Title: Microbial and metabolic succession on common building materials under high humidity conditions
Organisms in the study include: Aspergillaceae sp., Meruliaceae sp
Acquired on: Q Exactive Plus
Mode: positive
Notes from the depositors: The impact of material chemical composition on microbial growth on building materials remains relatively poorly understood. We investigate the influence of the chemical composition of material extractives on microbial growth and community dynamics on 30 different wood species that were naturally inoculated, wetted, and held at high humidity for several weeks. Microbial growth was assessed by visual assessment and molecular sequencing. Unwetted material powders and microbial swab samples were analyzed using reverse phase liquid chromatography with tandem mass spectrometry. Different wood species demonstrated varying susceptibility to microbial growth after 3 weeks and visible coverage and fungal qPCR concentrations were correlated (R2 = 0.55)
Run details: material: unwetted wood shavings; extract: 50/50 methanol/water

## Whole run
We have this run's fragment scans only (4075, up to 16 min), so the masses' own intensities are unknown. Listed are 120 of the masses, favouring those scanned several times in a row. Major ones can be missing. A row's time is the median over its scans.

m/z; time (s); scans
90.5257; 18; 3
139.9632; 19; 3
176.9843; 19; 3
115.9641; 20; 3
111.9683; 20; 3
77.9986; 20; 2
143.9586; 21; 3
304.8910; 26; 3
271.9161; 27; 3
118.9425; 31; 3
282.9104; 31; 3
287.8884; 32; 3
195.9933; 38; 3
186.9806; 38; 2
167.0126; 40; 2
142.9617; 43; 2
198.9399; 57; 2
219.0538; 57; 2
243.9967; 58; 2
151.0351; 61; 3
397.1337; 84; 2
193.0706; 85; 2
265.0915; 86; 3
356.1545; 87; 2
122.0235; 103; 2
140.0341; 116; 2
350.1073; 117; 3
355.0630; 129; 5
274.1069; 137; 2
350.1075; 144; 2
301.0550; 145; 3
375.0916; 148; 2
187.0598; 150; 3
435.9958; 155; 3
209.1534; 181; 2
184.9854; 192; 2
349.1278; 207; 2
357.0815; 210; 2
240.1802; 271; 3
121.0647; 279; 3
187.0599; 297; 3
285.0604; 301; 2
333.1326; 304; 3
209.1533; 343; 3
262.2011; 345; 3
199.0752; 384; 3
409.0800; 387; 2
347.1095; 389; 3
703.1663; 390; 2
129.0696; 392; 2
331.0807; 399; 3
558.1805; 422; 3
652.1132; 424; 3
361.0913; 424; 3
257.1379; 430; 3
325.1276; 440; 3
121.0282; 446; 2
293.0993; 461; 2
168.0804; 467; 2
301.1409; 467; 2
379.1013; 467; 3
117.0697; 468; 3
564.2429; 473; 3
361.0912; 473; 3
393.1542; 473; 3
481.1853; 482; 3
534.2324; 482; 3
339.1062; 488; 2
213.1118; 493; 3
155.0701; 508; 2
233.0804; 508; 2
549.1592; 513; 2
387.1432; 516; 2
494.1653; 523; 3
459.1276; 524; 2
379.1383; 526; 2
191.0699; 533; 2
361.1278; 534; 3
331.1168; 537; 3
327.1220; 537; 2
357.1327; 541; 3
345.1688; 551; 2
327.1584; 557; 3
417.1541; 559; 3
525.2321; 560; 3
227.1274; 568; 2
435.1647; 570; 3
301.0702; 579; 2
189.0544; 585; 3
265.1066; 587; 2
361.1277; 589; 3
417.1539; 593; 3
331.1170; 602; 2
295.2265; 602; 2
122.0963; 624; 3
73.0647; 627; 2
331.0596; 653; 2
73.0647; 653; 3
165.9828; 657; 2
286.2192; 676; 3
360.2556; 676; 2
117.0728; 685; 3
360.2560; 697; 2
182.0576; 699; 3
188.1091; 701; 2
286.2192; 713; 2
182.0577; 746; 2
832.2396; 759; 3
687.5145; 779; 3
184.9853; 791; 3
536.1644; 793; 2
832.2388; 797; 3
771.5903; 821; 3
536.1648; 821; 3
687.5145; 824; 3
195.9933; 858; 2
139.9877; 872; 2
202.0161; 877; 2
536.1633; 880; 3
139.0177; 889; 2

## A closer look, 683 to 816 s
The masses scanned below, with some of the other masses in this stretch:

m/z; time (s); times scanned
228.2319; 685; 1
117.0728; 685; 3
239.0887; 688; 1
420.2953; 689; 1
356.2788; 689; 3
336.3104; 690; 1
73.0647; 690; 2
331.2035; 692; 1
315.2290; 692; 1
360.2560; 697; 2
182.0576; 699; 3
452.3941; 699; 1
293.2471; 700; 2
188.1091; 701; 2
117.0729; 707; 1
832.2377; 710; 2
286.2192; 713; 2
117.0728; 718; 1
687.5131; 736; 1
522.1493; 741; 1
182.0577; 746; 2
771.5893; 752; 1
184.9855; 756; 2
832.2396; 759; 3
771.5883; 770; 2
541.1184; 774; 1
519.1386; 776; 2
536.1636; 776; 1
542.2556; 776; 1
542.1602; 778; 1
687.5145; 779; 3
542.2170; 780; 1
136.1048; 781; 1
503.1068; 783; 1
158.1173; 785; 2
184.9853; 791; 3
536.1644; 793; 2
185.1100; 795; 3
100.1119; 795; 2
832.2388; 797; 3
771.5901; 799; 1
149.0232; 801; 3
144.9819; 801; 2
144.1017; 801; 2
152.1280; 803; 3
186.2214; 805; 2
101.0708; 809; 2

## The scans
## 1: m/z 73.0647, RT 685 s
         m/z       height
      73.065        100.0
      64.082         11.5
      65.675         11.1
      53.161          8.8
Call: Composition C4H9O+; not identified further. A better scan would help confirm this.

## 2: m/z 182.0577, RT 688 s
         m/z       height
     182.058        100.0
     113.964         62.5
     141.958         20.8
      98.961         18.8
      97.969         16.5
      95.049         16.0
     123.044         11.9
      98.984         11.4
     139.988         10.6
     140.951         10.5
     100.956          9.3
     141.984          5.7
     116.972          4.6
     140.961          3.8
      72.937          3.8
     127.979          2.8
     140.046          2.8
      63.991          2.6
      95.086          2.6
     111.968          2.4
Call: Likely inorganic or metal-containing ion.

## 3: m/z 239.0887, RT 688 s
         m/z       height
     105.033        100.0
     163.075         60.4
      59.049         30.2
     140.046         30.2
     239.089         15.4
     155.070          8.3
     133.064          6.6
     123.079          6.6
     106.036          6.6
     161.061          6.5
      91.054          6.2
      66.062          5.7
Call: Tentatively Lactone G (AA-DEG), O=C1CCCCC(=O)OCCOCCO1 (C10H16O5, [M+Na]+). Another ion of the same compound would help confirm this.
Assigned peaks: 239.089 = precursor | 163.075 = C10H11O2+ | 155.070 = C8H11O3+ | 140.046 = C7H8O3+• | 133.064 = C9H9O+ | 123.079 = C6H12NaO+ | 105.033 = C7H5O+ | 91.054 = C7H7+ | 59.049 = C3H7O+

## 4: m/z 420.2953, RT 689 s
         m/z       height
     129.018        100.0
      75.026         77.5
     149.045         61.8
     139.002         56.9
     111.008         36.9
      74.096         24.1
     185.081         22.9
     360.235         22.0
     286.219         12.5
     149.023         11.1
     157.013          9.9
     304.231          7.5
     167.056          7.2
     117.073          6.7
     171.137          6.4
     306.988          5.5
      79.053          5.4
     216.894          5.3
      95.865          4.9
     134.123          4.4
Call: Best ion formula, uncertain: C21H42NO7+.
Assigned peaks: 185.081 = C9H13O4+ | 171.137 = C10H19O2+ | 157.013 = C6H5O5+ | 149.045 = C5H9O5+ | 149.023 = C8H5O3+ | 129.018 = C5H5O4+ | 111.008 = C5H3O3+ | 79.053 = C6H7+

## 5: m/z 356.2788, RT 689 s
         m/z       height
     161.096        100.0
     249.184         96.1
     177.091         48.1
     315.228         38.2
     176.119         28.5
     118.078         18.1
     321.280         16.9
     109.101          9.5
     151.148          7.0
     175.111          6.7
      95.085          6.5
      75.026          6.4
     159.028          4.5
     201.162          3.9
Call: Tentatively 1,4-bis(2-tert-butylperoxypropan-2-yl)benzene, CC(C)(C)OOC(C)(C)c1ccc(C(C)(C)OOC(C)(C)C)cc1 (C20H34O4, [M+NH4]+).
Possible structures for C20H34O4 [M+NH4]+ (probability): 1,4-bis(2-tert-butylperoxypropan-2-yl)benzene, CC(C)(C)OOC(C)(C)c1ccc(C(C)(C)OOC(C)(C)C)cc1, p=54% | something else, p=46%
Assigned peaks: 177.091 = C11H13O2+ | 176.119 = C12H16O+• | 175.111 = C12H15O+ | 161.096 = C11H13O+ | 151.148 = C11H19+ | 118.078 = C9H10+• | 109.101 = C8H13+ | 95.085 = C7H11+

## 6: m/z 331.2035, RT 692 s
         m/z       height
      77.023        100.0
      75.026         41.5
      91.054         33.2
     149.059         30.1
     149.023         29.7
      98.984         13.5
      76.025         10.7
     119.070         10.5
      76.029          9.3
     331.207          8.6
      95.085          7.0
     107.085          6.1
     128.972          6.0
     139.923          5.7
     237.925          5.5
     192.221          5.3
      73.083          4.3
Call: Best ion formula, uncertain: C19H32KO2+. Another ion of the same compound would help confirm this. Much of the strong signal is not assigned to this ion.

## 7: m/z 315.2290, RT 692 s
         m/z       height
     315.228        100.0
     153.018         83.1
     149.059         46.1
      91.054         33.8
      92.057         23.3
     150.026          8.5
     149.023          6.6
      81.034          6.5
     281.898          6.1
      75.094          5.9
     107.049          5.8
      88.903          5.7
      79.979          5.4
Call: Composition C19H32NaO2+; not identified further. Another ion of the same compound would help confirm this.

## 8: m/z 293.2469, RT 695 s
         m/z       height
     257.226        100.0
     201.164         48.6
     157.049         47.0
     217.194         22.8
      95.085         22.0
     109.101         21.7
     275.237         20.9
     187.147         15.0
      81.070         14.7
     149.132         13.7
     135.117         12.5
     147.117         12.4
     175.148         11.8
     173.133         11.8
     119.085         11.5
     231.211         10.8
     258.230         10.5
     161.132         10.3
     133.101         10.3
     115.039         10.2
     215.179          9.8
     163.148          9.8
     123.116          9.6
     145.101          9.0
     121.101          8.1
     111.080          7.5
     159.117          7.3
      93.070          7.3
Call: C19H33O2+; most likely C19H32O2 as [M+H]+. No structure assigned.
Assigned peaks: 275.237 = C19H31O+ | 257.226 = C19H29+ | 231.211 = C17H27+ | 217.194 = C16H25+ | 215.179 = C16H23+ | 175.148 = C13H19+ | 163.148 = C12H19+ | 161.132 = C12H17+ | 159.117 = C12H15+ | 149.132 = C11H17+ | 147.117 = C11H15+ | 145.101 = C11H13+ | 135.117 = C10H15+ | 133.101 = C10H13+ | 123.116 = C9H15+ | 121.101 = C9H13+ | 119.085 = C9H11+ | 111.080 = C7H11O+ | 109.101 = C8H13+ | 95.085 = C7H11+ | 93.070 = C7H9+ | 81.070 = C6H9+

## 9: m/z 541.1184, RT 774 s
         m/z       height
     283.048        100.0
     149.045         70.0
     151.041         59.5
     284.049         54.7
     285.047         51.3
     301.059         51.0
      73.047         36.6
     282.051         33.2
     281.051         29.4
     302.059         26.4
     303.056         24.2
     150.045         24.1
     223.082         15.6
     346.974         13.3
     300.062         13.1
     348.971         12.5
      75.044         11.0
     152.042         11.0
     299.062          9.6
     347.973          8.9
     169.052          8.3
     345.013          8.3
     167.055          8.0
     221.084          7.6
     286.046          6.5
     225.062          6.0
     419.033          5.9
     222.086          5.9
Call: By mass alone: 149.045 C5H9O5+, 75.044 C3H7O2+. No confident formula. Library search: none.

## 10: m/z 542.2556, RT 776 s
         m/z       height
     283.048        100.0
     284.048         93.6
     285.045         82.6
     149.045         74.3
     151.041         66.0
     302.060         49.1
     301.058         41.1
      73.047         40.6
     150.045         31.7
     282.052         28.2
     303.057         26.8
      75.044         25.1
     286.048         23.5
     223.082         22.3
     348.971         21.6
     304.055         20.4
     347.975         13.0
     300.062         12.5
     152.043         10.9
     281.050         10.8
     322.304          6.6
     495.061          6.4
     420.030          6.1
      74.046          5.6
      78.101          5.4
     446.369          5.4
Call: By mass alone: 149.045 C5H9O5+, 75.044 C3H7O2+. No confident formula. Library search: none.

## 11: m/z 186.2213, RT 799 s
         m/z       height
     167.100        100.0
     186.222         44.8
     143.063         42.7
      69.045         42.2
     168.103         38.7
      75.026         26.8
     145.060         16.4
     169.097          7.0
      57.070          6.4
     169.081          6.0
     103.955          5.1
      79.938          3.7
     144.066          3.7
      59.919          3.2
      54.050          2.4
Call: Best ion formula, uncertain: C12H28N+. A better scan would help confirm this. Much of the strong signal is not assigned to this ion.

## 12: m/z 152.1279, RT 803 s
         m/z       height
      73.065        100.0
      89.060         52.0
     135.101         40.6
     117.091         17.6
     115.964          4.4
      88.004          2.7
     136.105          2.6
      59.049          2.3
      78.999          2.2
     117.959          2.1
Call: Likely 2-(2-Ethoxyethoxy)ethanol, CCOCCOCCO (C6H14O3, [M+NH4]+).
Possible structures for C6H14O3 [M+NH4]+ (probability): 2-(2-Ethoxyethoxy)ethanol, CCOCCOCCO, p=81% | something else, p=19%
Assigned peaks: 135.101 = C6H15O3+ | 117.091 = C6H13O2+ | 89.060 = C4H9O2+ | 73.065 = C4H9O+ (*CCOCC)

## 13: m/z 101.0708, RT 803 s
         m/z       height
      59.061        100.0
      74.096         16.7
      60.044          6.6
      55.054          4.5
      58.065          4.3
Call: C4H9N2O+; most likely C4H8N2O as [M+H]+. No structure assigned.
Possible structures for C4H8N2O [M+H]+ (probability): N-(1-aminoethylidene)acetamide, CC(=O)N=C(C)N, p=20% | N-(methyliminomethyl)acetamide, CN=CNC(C)=O, p=5% | something else, p=75%
Assigned peaks: 60.044 = C2H6NO+ | 59.061 = C2H7N2+ | 58.065 = C3H8N+

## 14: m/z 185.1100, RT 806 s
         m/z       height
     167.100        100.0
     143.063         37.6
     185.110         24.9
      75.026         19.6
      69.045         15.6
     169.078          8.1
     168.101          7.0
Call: Losses from the precursor: H2O to 167.100, C3H6 to 143.063. By mass alone: 69.045 C3H5N2+. No confident formula. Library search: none.

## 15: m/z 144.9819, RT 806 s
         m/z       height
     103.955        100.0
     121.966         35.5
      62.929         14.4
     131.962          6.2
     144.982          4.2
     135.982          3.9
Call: Likely inorganic or metal-containing ion.

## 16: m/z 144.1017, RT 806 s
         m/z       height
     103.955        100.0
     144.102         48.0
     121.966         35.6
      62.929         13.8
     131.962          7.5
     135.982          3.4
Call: Best ion formula, uncertain: C7H14NO2+. Much of the strong signal is not assigned to this ion.

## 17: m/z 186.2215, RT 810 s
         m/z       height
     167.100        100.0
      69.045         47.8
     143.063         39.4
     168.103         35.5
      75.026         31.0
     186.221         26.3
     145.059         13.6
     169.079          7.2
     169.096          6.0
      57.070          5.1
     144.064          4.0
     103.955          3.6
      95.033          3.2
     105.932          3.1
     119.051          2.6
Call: Best ion formula, uncertain: C12H28N+. A better scan would help confirm this. Much of the strong signal is not assigned to this ion.

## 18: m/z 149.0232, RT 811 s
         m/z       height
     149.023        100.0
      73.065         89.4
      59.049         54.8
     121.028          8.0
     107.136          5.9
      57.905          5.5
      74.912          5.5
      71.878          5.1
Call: Composition C8H5O3+; not identified further. A better scan would help confirm this. Much of the strong signal is not assigned to this ion.

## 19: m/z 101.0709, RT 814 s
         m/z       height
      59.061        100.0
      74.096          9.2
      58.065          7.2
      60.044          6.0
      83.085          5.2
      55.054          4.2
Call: C4H9N2O+; most likely C4H8N2O as [M+H]+. No structure assigned.
Possible structures for C4H8N2O [M+H]+ (probability): N-(1-aminoethylidene)acetamide, CC(=O)N=C(C)N, p=20% | N-(methyliminomethyl)acetamide, CN=CNC(C)=O, p=5% | something else, p=75%
Assigned peaks: 60.044 = C2H6NO+ | 59.061 = C2H7N2+ | 58.065 = C3H8N+

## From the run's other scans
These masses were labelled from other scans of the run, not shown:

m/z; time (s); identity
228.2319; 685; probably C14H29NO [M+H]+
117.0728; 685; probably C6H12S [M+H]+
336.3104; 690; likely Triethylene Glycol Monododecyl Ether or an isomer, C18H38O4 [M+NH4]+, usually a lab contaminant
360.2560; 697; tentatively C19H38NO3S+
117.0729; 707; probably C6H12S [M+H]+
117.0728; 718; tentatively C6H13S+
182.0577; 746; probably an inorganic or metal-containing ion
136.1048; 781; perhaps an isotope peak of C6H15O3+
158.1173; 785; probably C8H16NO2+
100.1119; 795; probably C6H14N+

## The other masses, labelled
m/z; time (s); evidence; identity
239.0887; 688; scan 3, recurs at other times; tentatively Lactone G (AA-DEG), C10H16O5 [M+Na]+, usually a lab contaminant (perhaps background, or a peak's tail)
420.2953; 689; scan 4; tentatively C21H42NO7+
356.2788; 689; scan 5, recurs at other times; tentatively 1,4-bis(2-tert-butylperoxypropan-2-yl)benzene, C20H34O4 [M+NH4]+, usually a lab contaminant (perhaps background, or a peak's tail)
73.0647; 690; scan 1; probably C4H9O+
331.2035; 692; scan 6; tentatively C19H32KO2+ (the spectrum may be mixed)
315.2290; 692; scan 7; probably C19H32NaO2+
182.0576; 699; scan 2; probably an inorganic or metal-containing ion
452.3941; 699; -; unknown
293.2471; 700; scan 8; probably C19H32O2 [M+H]+
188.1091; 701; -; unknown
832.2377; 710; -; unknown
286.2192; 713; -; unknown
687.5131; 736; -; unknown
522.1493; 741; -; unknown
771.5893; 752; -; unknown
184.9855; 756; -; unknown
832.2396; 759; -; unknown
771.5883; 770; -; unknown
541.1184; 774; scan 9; unknown
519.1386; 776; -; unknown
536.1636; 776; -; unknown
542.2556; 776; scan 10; unknown
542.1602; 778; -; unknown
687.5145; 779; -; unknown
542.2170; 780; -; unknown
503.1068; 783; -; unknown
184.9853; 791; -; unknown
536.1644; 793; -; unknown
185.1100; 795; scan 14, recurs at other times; unknown (perhaps background, or a peak's tail)
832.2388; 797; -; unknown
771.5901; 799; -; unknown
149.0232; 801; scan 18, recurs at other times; probably C8H5O3+ (the spectrum may be mixed) (perhaps background, or a peak's tail)
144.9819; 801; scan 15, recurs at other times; probably an inorganic or metal-containing ion (perhaps background, or a peak's tail)
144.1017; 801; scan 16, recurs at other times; tentatively C7H14NO2+ (the spectrum may be mixed) (perhaps background, or a peak's tail)
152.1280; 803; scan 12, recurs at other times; likely 2-(2-Ethoxyethoxy)ethanol, C6H14O3 [M+NH4]+, usually a lab contaminant (perhaps background, or a peak's tail)
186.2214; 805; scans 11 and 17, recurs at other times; tentatively C12H28N+ (the spectrum may be mixed) (perhaps background, or a peak's tail)
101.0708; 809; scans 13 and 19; probably C4H8N2O [M+H]+